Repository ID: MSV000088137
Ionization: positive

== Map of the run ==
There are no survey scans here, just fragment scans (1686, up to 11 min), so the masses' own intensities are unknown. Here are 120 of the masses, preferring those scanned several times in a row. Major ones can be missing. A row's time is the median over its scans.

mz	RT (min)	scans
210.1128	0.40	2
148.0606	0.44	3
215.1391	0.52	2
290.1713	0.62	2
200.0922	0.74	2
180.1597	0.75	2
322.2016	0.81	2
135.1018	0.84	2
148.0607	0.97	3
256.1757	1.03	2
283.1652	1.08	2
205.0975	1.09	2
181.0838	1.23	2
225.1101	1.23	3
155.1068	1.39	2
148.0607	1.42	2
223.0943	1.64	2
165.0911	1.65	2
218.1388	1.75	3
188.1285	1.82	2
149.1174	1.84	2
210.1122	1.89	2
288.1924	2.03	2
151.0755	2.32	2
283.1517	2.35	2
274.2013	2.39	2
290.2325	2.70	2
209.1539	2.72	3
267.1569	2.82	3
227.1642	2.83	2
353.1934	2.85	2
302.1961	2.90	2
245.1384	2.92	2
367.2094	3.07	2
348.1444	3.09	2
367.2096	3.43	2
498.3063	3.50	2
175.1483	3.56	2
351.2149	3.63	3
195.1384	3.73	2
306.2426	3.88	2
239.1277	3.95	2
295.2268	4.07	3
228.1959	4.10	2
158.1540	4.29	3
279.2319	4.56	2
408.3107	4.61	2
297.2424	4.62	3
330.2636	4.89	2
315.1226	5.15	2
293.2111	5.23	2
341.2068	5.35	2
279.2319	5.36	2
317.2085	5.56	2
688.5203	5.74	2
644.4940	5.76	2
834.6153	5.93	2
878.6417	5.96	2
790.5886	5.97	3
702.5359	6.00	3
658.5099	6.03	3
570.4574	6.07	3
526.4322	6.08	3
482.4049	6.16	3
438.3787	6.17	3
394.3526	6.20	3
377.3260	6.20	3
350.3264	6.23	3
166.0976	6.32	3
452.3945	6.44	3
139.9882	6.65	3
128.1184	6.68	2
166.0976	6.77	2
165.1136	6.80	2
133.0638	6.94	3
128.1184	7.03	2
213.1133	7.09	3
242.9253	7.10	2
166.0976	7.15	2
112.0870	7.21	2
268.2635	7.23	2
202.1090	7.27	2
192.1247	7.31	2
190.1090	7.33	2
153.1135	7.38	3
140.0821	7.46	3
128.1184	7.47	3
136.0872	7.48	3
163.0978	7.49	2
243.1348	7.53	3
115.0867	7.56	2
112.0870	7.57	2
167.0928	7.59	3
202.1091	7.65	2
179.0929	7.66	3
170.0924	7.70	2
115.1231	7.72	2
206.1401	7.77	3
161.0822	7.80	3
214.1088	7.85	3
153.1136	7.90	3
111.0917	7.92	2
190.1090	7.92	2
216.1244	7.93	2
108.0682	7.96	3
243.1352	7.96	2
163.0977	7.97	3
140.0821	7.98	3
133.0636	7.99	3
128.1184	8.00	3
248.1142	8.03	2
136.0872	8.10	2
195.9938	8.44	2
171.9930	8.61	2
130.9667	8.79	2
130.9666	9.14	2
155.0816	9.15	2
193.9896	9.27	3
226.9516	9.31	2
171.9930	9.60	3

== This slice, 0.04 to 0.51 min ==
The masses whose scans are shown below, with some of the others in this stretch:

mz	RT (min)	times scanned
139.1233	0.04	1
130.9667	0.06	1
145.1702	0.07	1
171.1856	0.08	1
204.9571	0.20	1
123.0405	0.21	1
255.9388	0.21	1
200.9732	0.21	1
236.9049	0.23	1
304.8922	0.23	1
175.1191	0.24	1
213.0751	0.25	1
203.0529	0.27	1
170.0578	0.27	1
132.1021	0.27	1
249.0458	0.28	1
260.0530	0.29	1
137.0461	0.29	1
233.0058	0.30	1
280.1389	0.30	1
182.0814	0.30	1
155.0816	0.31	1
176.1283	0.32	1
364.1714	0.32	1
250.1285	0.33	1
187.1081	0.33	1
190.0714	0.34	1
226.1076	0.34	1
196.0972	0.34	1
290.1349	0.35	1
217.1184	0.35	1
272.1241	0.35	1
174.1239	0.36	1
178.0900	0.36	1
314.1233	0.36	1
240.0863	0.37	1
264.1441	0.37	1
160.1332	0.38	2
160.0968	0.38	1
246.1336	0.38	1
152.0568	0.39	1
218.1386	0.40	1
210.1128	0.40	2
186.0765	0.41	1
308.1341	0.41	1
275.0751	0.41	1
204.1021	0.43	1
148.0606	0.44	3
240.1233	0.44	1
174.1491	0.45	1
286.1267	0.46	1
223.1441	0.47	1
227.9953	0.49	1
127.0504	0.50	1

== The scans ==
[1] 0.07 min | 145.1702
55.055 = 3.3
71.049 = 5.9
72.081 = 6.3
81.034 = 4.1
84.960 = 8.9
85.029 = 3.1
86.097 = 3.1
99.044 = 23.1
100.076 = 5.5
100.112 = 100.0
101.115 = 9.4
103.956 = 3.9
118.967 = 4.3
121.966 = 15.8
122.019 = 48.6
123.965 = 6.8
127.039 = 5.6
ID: C8H21N2+; most likely C8H20N2 as [M+H]+. No structure assigned.
Assigned peaks:
  72.081 = C4H10N+ (C4H11N lost)
  100.112 = C6H14N+ (C2H7N lost)

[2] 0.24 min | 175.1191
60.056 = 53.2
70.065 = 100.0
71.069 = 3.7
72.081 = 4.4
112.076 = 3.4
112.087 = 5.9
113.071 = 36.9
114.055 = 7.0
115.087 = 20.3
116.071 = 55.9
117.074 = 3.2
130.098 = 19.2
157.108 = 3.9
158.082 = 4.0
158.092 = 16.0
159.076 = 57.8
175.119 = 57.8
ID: [M+H]+ of C6H14N4O2: Arginine, NC(N)=NCCCC(N)C(=O)O. Class: Carboxylic acids and derivatives.
Assigned peaks:
  70.065 = C4H8N+
  72.081 = C4H10N+
  112.087 = C5H10N3+ (CH5NO2 lost)
  113.071 = C5H9N2O+ (CH6N2O lost)
  114.055 = C5H8NO2+ (CH7N3 lost)
  115.087 = C5H11N2O+ (CH4N2O lost)
  116.071 = C5H10NO2+ (piece *CCCC(N)C(=O)O)
  130.098 = C5H12N3O+ (CH3NO lost)
  158.092 = C6H12N3O2+ (NH3 lost)
  175.119 = precursor
Ranked candidates for C6H14N4O2 [M+H]+:
  93% Arginine, NC(N)=NCCCC(N)C(=O)O
  7% something else

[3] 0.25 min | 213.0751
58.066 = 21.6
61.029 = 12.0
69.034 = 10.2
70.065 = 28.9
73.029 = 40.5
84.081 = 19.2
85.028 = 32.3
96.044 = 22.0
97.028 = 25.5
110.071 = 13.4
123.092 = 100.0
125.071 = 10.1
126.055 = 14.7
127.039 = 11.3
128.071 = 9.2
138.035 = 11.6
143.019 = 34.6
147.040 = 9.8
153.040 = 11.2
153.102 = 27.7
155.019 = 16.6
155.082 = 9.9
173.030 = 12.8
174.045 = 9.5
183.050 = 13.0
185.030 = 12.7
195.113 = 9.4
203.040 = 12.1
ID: Comes out with scan 2, and together they fit one molecule, C6H14N4O2, as [M+H]+ there and [M+K]+ here. That would make the ion C6H14KN4O2+.
Assigned peaks:
  58.066 = C3H8N+
  61.029 = C2H5O2+
  69.034 = C4H5O+
  70.065 = C4H8N+
  73.029 = C3H5O2+
  84.081 = C5H10N+
  85.028 = C4H5O2+
  96.044 = C5H6NO+
  110.071 = C5H8N3+
  125.071 = C6H9N2O+

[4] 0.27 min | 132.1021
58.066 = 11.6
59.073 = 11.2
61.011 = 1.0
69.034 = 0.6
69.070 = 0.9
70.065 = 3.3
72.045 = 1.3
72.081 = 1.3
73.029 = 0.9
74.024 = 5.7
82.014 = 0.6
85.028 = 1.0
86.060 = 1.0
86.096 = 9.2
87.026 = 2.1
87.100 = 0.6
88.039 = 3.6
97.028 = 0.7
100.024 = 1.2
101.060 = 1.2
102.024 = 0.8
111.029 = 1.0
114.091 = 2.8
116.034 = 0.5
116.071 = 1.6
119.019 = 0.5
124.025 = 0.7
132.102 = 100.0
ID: Composition C6H14NO2+; not identified further.
Assigned peaks:
  58.066 = C3H8N+ (C3H6O2 lost)
  69.034 = C4H5O+
  69.070 = C5H9+ (CH5NO2 lost)
  70.065 = C4H8N+ (C2H6O2 lost)
  72.045 = C3H6NO+ (C3H8O lost)
  72.081 = C4H10N+ (C2H4O2 lost)
  73.029 = C3H5O2+ (C3H9N lost)
  74.024 = C2H4NO2+ (C4H10 lost)
  86.060 = C4H8NO+ (C2H6O lost)
  86.096 = C5H12N+ (CH2O2 lost)
  88.039 = C3H6NO2+ (C3H8 lost)
  101.060 = C5H9O2+ (CH5N lost)
  114.091 = C6H12NO+ (H2O lost)
  116.071 = C5H10NO2+ (CH4 lost)
  132.102 = precursor

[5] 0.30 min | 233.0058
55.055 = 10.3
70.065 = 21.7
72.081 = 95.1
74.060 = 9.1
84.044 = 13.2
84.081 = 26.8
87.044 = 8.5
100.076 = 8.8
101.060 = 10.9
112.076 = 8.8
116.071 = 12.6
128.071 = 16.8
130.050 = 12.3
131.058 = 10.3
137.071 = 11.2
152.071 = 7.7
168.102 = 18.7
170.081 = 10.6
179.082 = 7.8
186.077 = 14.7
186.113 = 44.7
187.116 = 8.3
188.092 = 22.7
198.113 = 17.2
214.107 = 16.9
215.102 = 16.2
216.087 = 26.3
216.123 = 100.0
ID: Small ions: 84.044 C4H6NO+.

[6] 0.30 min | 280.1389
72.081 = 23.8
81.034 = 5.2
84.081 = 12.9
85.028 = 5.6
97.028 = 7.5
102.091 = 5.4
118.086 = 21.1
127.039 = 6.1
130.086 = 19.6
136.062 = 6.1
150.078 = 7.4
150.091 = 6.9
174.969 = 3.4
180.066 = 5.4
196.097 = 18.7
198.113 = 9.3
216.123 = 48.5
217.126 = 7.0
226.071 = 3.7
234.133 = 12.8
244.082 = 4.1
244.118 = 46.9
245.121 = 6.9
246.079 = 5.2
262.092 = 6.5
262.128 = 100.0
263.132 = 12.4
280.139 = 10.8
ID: C11H22NO7+; most likely C11H21NO7 as [M+H]+. No structure assigned. Class: Carboxylic acids and derivatives.
Assigned peaks:
  72.081 = C4H10N+
  81.034 = C5H5O+
  84.081 = C5H10N+
  85.028 = C4H5O2+
  97.028 = C5H5O2+
  102.091 = C5H12NO+
  118.086 = C5H12NO2+
  127.039 = C6H7O3+
  130.086 = C6H12NO2+
  150.091 = C9H12NO+
  180.066 = C9H10NO3+
  196.097 = C10H14NO3+
  198.113 = C10H16NO3+
  216.123 = C10H18NO4+ (CH2O2 + H2O lost)
  234.133 = C10H20NO5+ (CH2O2 lost)
  244.118 = C11H18NO5+ (2 H2O lost)
  262.128 = C11H20NO6+ (H2O lost)
  280.139 = precursor
Ranked candidates for C11H21NO7 [M+H]+:
  16% N-(1-deoxy-fructopyranos-1-yl)-valine betaine, CC(C)C(NCC1(O)OCC(O)C(O)C1O)C(=O)O
  13% N-(1-Deoxy-1-fructosyl)valine, CC(C)C(NCC1(O)OC(CO)C(O)C1O)C(=O)O
  11% CC(C)C(NCC(=O)C(O)C(O)C(O)CO)C(=O)O
  60% something else

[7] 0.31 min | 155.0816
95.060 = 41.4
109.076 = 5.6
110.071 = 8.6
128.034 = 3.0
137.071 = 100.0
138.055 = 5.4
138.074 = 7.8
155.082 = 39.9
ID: C7H11N2O2+; most likely C7H10N2O2 as [M+H]+. No structure assigned.
Assigned peaks:
  95.060 = C5H7N2+ (C2H4O2 lost)
  109.076 = C6H9N2+ (CH2O2 lost)
  137.071 = C7H9N2O+ (H2O lost)
  138.055 = C7H8NO2+ (NH3 lost)
  155.082 = precursor
Ranked candidates for C7H10N2O2 [M+H]+:
  13% 3-(1-methylimidazol-4-yl)propanoic acid, Cn1cnc(CCC(=O)O)c1
  87% something else

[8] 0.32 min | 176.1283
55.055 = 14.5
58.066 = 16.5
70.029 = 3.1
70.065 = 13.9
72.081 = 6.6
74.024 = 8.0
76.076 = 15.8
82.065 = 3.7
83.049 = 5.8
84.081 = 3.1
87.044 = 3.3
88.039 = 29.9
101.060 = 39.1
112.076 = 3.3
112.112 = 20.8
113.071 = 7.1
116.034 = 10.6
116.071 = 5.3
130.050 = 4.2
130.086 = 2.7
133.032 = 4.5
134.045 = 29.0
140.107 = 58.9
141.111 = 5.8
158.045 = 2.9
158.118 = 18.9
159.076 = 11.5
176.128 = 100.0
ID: C8H18NO3+; most likely C8H17NO3 as [M+H]+. No structure assigned.
Assigned peaks:
  55.055 = C4H7+
  58.066 = C3H8N+
  70.029 = C3H4NO+
  70.065 = C4H8N+
  72.081 = C4H10N+
  74.024 = C2H4NO2+
  76.076 = C3H10NO+
  82.065 = C5H8N+
  83.049 = C5H7O+
  84.081 = C5H10N+ (C3H8O3 lost)
  87.044 = C4H7O2+ (C4H11NO lost)
  88.039 = C3H6NO2+ (C5H12O lost)
  101.060 = C5H9O2+ (C3H9NO lost)
  112.076 = C6H10NO+
  112.112 = C7H14N+ (CH2O2 + H2O lost)
  116.071 = C5H10NO2+ (C3H8O lost)
  130.086 = C6H12NO2+ (C2H6O lost)
  140.107 = C8H14NO+ (2 H2O lost)
  158.118 = C8H16NO2+ (H2O lost)
  176.128 = precursor
Ranked candidates for C8H17NO3 [M+H]+:
  33% 5-(2-hydroxypropylamino)pentanoic acid, CC(O)CNCCCCC(=O)O
  6% 5-(1-hydroxypropan-2-ylamino)pentanoic acid, CC(CO)NCCCCC(=O)O
  61% something else

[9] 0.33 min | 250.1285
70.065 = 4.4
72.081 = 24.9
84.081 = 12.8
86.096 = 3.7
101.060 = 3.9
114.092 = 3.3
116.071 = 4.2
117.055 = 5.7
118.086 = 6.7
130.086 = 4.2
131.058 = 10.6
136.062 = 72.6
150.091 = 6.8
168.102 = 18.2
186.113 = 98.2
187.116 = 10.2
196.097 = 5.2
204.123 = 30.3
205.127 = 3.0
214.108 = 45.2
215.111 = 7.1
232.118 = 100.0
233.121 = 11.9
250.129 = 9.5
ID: C10H20NO6+; most likely C10H19NO6 as [M+H]+. No structure assigned.
Assigned peaks:
  70.065 = C4H8N+
  72.081 = C4H10N+
  84.081 = C5H10N+
  116.071 = C5H10NO2+
  117.055 = C5H9O3+
  118.086 = C5H12NO2+
  130.086 = C6H12NO2+
  150.091 = C9H12NO+
  168.102 = C9H14NO2+
  186.113 = C9H16NO3+ (CH2O2 + H2O lost)
  196.097 = C10H14NO3+ (3 H2O lost)
  204.123 = C9H18NO4+ (CH2O2 lost)
  214.108 = C10H16NO4+ (2 H2O lost)
  232.118 = C10H18NO5+ (H2O lost)
  250.129 = precursor
Ranked candidates for C10H19NO6 [M+H]+:
  20% CC(C)C(NCC(=O)C(O)C(O)CO)C(=O)O
  6% CC(C)C(NCC1(O)OCC(O)C1O)C(=O)O (in silico)
  74% something else

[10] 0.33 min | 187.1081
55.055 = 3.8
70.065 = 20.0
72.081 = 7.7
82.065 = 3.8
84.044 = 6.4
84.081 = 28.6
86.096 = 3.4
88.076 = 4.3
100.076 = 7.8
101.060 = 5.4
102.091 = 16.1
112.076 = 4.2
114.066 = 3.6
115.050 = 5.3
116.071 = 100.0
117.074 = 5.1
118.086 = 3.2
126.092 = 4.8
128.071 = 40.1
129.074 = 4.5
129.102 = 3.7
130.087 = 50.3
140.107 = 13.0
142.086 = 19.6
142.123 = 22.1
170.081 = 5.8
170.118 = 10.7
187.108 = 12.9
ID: C8H15N2O3+; most likely C8H14N2O3 as [M+H]+. No structure assigned.
Assigned peaks:
  70.065 = C4H8N+
  72.081 = C4H10N+
  84.044 = C4H6NO+
  84.081 = C5H10N+
  88.076 = C4H10NO+ (C4H5NO2 lost)
  100.076 = C5H10NO+ (C3H5NO2 lost)
  101.060 = C5H9O2+ (C3H6N2O lost)
  102.091 = C5H12NO+ (C3H3NO2 lost)
  112.076 = C6H10NO+ (C2H5NO2 lost)
  115.050 = C4H7N2O2+ (C4H8O lost)
  116.071 = C5H10NO2+ (C3H5NO lost)
  126.092 = C7H12NO+ (CH3NO2 lost)
  128.071 = C6H10NO2+ (C2H5NO lost)
  130.087 = C6H12NO2+ (C2H3NO lost)
  142.086 = C7H12NO2+ (CH3NO lost)
  170.081 = C8H12NO3+ (NH3 lost)
  187.108 = precursor
Ranked candidates for C8H14N2O3 [M+H]+:
  47% Alanyl-proline, CC(N)C(=O)N1CCCC1C(=O)O
  4% 1-[2-(methylamino)acetyl]pyrrolidine-2-carboxylic acid, CNCC(=O)N1CCCC1C(=O)O
  49% something else

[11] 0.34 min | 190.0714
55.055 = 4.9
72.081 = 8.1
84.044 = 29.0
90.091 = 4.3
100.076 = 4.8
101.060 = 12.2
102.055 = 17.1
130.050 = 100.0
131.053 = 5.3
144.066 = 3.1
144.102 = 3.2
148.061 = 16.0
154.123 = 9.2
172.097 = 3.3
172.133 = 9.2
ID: [M+H]+, C7H11NO5, CC(=O)NC(CCC(=O)O)C(=O)O, N-acetyl-dl-glutamic acid [level 2].
Assigned peaks:
  72.081 = C4H10N+
  84.044 = C4H6NO+
  101.060 = C5H9O2+ (C2H3NO3 lost)
  102.055 = C4H8NO2+ (C3H4O3 lost)
  130.050 = C5H8NO3+ (piece *CC(NC(C)=O)C(=O)O)
  144.066 = C6H10NO3+ (CH2O2 lost)
  148.061 = C5H10NO4+ (C2H2O lost)

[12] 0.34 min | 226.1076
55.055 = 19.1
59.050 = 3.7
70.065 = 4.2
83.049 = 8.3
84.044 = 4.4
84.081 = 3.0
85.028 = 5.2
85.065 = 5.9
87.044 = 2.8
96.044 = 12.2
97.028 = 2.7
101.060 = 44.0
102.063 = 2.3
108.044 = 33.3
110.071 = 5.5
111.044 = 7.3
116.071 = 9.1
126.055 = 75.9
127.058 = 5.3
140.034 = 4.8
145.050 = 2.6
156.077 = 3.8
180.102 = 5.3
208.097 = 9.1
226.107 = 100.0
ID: C11H16NO4+; most likely C11H15NO4 as [M+H]+. No structure assigned.
Assigned peaks:
  55.055 = C4H7+
  59.050 = C3H7O+
  70.065 = C4H8N+
  83.049 = C5H7O+
  84.044 = C4H6NO+
  85.028 = C4H5O2+
  85.065 = C5H9O+
  96.044 = C5H6NO+
  101.060 = C5H9O2+
  108.044 = C6H6NO+
  111.044 = C6H7O2+
  116.071 = C5H10NO2+
  126.055 = C6H8NO2+
  140.034 = C6H6NO3+ (C5H10O lost)
  180.102 = C10H14NO2+ (CH2O2 lost)
  208.097 = C11H14NO3+ (H2O lost)
  226.107 = precursor

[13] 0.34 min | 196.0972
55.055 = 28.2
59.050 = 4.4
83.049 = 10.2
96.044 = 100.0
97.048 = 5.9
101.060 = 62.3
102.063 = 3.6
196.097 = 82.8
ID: Composition C10H14NO3+; not identified further.
Assigned peaks:
  55.055 = C4H7+
  59.050 = C3H7O+
  83.049 = C5H7O+
  96.044 = C5H6NO+
  101.060 = C5H9O2+ (C5H5NO lost)
  196.097 = precursor
Ranked candidates for C10H13NO3 [M+H]+:
  14% 5-(4-oxo-1-pyridinyl)pentanoic acid, O=C(O)CCCCn1ccc(=O)cc1
  3% O=C([O-])CCCC[n+]1cccc(O)c1 (in silico)
  83% something else

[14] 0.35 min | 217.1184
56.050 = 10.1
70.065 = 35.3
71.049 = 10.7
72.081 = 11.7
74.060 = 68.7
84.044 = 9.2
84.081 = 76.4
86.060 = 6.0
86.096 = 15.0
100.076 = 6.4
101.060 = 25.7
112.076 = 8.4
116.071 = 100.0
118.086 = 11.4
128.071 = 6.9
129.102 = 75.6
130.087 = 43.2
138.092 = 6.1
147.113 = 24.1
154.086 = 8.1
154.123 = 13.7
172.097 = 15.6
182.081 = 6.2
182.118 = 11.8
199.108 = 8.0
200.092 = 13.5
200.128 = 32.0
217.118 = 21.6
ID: C9H17N2O4+; most likely C9H16N2O4 as [M+H]+. No structure assigned.
Assigned peaks:
  56.050 = C3H6N+
  70.065 = C4H8N+
  71.049 = C4H7O+
  72.081 = C4H10N+
  74.060 = C3H8NO+
  84.044 = C4H6NO+
  84.081 = C5H10N+
  86.060 = C4H8NO+
  86.096 = C5H12N+
  100.076 = C5H10NO+
  101.060 = C5H9O2+
  112.076 = C6H10NO+
  116.071 = C5H10NO2+
  118.086 = C5H12NO2+ (C4H5NO2 lost)
  128.071 = C6H10NO2+ (C3H7NO2 lost)
  129.102 = C6H13N2O+ (C3H4O3 lost)
  130.087 = C6H12NO2+ (C3H5NO2 lost)
  138.092 = C8H12NO+ (CH5NO3 lost)
  147.113 = C6H15N2O2+ (C3H2O2 lost)
  154.086 = C8H12NO2+ (CH5NO2 lost)
  172.097 = C8H14NO3+ (CH3NO lost)
  182.081 = C9H12NO3+ (H2O + NH3 lost)
  199.108 = C9H15N2O3+ (H2O lost)
  200.092 = C9H14NO4+ (NH3 lost)
  217.118 = precursor

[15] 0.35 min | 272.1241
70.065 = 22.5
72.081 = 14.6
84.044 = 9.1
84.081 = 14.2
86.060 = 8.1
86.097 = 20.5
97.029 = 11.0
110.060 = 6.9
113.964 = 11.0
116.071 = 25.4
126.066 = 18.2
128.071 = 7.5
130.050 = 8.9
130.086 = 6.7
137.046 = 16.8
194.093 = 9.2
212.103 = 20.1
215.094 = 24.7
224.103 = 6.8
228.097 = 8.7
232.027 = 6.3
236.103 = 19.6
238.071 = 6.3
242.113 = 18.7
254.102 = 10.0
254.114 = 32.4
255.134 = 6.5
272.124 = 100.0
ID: C11H18N3O5+; most likely C11H17N3O5 as [M+H]+. No structure assigned.
Assigned peaks:
  70.065 = C4H8N+
  72.081 = C4H10N+
  84.044 = C4H6NO+
  84.081 = C5H10N+
  86.060 = C4H8NO+
  86.097 = C5H12N+
  97.029 = C5H5O2+
  110.060 = C6H8NO+
  116.071 = C5H10NO2+
  126.066 = C5H8N3O+
  128.071 = C6H10NO2+
  130.050 = C5H8NO3+
  130.086 = C6H12NO2+
  194.093 = C9H12N3O2+ (C2H6O3 lost)
  212.103 = C9H14N3O3+ (C2H4O2 lost)
  224.103 = C10H14N3O3+ (CH4O2 lost)
  236.103 = C11H14N3O3+ (2 H2O lost)
  242.113 = C10H16N3O4+ (CH2O lost)
  254.114 = C11H16N3O4+ (H2O lost)
  272.124 = precursor
Ranked candidates for C11H17N3O5 [M+H]+:
  14% CC1CC2C(O)N=C(N)NC23C(O)C(=O)OC1C3O
  86% something else

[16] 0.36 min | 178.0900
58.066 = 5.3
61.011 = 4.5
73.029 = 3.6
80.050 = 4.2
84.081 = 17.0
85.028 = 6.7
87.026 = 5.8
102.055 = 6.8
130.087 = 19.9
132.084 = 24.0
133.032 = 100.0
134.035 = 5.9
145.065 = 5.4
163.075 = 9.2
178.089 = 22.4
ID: C7H16NO2S+; most likely C7H15NO2S as [M+H]+. No structure assigned.
Assigned peaks:
  58.066 = C3H8N+
  61.011 = C2H5S+
  80.050 = C5H6N+
  84.081 = C5H10N+ (C2H6O2S lost)
  85.028 = C4H5O2+
  87.026 = C4H7S+ (C3H9NO2 lost)
  102.055 = C4H8NO2+ (C3H8S lost)
  130.087 = C6H12NO2+ (CH4S lost)
  132.084 = C6H14NS+ (CH2O2 lost)
  133.032 = C5H9O2S+ (C2H7N lost)
  178.089 = precursor
Ranked candidates for C7H15NO2S [M+H]+:
  35% 2-(dimethylamino)-4-methylsulfanylbutanoic acid, CSCCC(C(=O)O)N(C)C
  6% 2-(ethylamino)-4-methylsulfanylbutanoic acid, CCNC(CCSC)C(=O)O
  59% something else

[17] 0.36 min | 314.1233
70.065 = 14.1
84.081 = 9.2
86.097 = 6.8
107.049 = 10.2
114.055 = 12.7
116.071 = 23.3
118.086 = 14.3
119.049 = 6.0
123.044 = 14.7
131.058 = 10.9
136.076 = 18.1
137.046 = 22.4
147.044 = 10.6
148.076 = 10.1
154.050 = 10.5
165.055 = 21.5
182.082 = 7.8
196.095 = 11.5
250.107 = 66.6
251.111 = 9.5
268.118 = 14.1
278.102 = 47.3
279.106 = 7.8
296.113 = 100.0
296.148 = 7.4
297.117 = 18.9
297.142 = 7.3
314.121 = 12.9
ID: C14H20NO7+; most likely C14H19NO7 as [M+H]+. No structure assigned. Class: Carboxylic acids and derivatives.
Assigned peaks:
  70.065 = C4H8N+
  84.081 = C5H10N+
  86.097 = C5H12N+
  107.049 = C7H7O+
  114.055 = C5H8NO2+
  116.071 = C5H10NO2+
  118.086 = C5H12NO2+
  119.049 = C8H7O+
  123.044 = C7H7O2+
  136.076 = C8H10NO+
  147.044 = C9H7O2+
  148.076 = C9H10NO+
  154.050 = C7H8NO3+
  165.055 = C9H9O3+
  182.082 = C9H12NO3+
  250.107 = C13H16NO4+ (CH2O2 + H2O lost)
  268.118 = C13H18NO5+ (CH2O2 lost)
  278.102 = C14H16NO5+ (2 H2O lost)
  296.113 = C14H18NO6+ (H2O lost)
  314.121 = precursor
Ranked candidates for C14H19NO7 [M+H]+:
  13% O=C(O)C(Cc1ccc(O)cc1)NCC1(O)OCC(O)C1O (in silico)
  6% O=C(O)C(Cc1ccc(O)cc1)NCC(=O)C(O)C(O)CO (in silico)
  81% something else

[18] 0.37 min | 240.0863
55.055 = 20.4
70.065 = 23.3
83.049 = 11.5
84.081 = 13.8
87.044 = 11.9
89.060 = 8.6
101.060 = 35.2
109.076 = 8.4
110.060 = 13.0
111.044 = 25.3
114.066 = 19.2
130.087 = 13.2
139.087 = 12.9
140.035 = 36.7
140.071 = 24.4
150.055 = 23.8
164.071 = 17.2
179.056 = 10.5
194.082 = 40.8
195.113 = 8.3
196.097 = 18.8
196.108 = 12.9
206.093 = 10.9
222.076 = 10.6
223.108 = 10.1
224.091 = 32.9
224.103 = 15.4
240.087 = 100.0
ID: C11H14NO5+; most likely C11H13NO5 as [M+H]+. No structure assigned.
Assigned peaks:
  55.055 = C4H7+
  70.065 = C4H8N+
  83.049 = C5H7O+
  84.081 = C5H10N+
  87.044 = C4H7O2+
  89.060 = C4H9O2+
  101.060 = C5H9O2+
  110.060 = C6H8NO+
  111.044 = C6H7O2+
  140.035 = C6H6NO3+
  140.071 = C7H10NO2+
  150.055 = C8H8NO2+ (C3H6O3 lost)
  164.071 = C9H10NO2+ (C2H4O3 lost)
  194.082 = C10H12NO3+ (CH2O2 lost)
  196.097 = C10H14NO3+ (CO2 lost)
  222.076 = C11H12NO4+ (H2O lost)
  240.087 = precursor

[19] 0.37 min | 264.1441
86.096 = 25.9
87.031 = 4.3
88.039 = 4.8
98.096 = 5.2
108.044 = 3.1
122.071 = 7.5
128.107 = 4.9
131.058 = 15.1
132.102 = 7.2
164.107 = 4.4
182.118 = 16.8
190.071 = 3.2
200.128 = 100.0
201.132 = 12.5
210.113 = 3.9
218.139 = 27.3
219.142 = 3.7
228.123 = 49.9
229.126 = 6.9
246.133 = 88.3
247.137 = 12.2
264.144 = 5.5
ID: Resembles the [M+H]+ spectrum of a known compound (CC(C)CC(NC(C=O)C(O)C(O)C(O)CO)C(=O)O, m/z 294.1547); the precursor differs by -CH2O. So [M+H]+ of C11H21NO6. Treat the relationship as a lead only.
Assigned peaks:
  86.096 = C5H12N+
  88.039 = C3H6NO2+
  98.096 = C6H12N+
  128.107 = C7H14NO+
  132.102 = C6H14NO2+
  164.107 = C10H14NO+
  182.118 = C10H16NO2+
  190.071 = C7H12NO5+ (C4H10O lost)
  200.128 = C10H18NO3+ (CH2O2 + H2O lost)
  210.113 = C11H16NO3+ (3 H2O lost)
  218.139 = C10H20NO4+ (CH2O2 lost)
  228.123 = C11H18NO4+ (2 H2O lost)
  246.133 = C11H20NO5+ (H2O lost)
  264.144 = precursor

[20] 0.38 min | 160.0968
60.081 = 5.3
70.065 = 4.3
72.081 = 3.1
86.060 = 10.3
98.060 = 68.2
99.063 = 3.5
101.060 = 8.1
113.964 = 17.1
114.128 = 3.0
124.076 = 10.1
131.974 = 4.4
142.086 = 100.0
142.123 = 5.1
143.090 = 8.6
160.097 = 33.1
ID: Composition C7H14NO3+; not identified further. Class: Pyrrolidines.
Assigned peaks:
  60.081 = C3H10N+
  70.065 = C4H8N+ (C3H6O3 lost)
  86.060 = C4H8NO+ (C3H6O2 lost)
  98.060 = C5H8NO+ (C2H6O2 lost)
  101.060 = C5H9O2+ (C2H5NO lost)
  124.076 = C7H10NO+ (2 H2O lost)
  142.086 = C7H12NO2+ (H2O lost)
  160.097 = precursor

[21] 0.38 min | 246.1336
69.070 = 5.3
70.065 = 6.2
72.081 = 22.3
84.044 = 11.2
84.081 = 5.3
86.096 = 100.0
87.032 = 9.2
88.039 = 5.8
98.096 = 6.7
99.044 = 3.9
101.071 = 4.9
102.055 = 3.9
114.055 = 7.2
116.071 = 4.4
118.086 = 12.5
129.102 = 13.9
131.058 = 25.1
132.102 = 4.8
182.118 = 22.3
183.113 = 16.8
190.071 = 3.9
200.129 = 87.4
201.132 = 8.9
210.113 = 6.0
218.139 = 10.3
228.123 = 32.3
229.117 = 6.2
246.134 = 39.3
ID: Elutes with scan 19, and the two masses fit one molecule, C11H21NO6, as [M+H]+ there and [M+H-H2O]+ here. So this ion is probably C11H20NO5+.
Assigned peaks:
  69.070 = C5H9+
  70.065 = C4H8N+
  72.081 = C4H10N+
  84.044 = C4H6NO+
  84.081 = C5H10N+
  86.096 = C5H12N+
  88.039 = C3H6NO2+
  98.096 = C6H12N+
  114.055 = C5H8NO2+
  116.071 = C5H10NO2+
  118.086 = C5H12NO2+
  132.102 = C6H14NO2+
  182.118 = C10H16NO2+ (CH2O2 + H2O lost)
  200.129 = C10H18NO3+ (CH2O2 lost)
  210.113 = C11H16NO3+ (2 H2O lost)
  218.139 = C10H20NO4+ (CO lost)
  228.123 = C11H18NO4+ (H2O lost)
  246.134 = precursor

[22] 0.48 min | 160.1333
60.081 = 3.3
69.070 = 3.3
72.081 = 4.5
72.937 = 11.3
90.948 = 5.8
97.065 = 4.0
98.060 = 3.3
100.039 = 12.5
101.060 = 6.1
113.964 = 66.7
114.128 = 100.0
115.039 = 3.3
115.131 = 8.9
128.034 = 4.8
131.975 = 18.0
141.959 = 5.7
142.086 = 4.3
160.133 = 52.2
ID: Composition C8H18NO2+; not identified further.

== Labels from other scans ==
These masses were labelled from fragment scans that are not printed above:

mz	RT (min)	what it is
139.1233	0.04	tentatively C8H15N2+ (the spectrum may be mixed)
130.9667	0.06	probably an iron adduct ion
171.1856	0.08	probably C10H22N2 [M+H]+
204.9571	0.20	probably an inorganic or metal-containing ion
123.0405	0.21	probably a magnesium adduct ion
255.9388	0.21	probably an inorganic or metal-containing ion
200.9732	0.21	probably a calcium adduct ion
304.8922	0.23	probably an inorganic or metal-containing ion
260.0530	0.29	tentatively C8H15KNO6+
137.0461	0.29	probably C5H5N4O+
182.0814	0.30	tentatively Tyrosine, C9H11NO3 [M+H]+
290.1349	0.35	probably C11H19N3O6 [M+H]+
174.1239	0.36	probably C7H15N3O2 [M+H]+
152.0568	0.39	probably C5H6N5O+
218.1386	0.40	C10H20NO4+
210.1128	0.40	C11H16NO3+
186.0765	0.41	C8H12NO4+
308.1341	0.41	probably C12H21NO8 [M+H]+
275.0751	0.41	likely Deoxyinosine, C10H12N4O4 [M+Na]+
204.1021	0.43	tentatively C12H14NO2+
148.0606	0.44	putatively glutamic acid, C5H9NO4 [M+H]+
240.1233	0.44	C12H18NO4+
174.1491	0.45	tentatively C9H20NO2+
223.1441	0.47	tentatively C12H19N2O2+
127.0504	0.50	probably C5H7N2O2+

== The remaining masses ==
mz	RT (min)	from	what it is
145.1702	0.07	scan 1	probably C8H20N2 [M+H]+
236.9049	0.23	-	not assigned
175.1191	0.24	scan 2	Arginine, C6H14N4O2 [M+H]+
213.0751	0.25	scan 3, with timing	probably [M+K]+ of the molecule that gives 175.1191 (Arginine)
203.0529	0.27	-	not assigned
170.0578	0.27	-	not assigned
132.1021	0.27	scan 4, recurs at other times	C6H14NO2+ (perhaps background, or a peak's tail)
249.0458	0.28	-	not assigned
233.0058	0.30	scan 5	not assigned
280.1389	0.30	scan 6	probably C11H21NO7 [M+H]+
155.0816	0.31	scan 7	probably C7H10N2O2 [M+H]+
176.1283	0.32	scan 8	probably C8H17NO3 [M+H]+
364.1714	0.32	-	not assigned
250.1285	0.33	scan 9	probably C10H19NO6 [M+H]+
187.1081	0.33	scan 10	probably C8H14N2O3 [M+H]+
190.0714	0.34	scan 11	putatively N-acetyl-dl-glutamic acid, C7H11NO5 [M+H]+
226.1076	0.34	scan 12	probably C11H15NO4 [M+H]+
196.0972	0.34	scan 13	C10H14NO3+
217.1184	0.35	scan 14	probably C9H16N2O4 [M+H]+
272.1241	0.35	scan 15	probably C11H17N3O5 [M+H]+
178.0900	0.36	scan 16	probably C7H15NO2S [M+H]+
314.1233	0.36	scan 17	probably C14H19NO7 [M+H]+
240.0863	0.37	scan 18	probably C11H13NO5 [M+H]+
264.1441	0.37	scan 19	probably C11H21NO6 [M+H]+
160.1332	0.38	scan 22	probably C8H18NO2+
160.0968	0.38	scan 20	C7H14NO3+
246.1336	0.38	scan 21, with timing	probably [M+H-H2O]+ of the molecule that gives 264.1441 (C11H21NO6)
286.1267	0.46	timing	probably [M+Na]+ of the molecule that gives 264.1441 (C11H21NO6)
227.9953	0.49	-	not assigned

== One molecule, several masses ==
- At 0.24 min, 2 masses probably come from one molecule, Arginine (C6H14N4O2): 175.1191 [M+H]+ and 213.0751 [M+K]+.
- At 0.37 min, 3 masses probably come from one molecule, C11H21NO6: 264.1441 [M+H]+, 286.1267 [M+Na]+ and 246.1336 [M+H-H2O]+.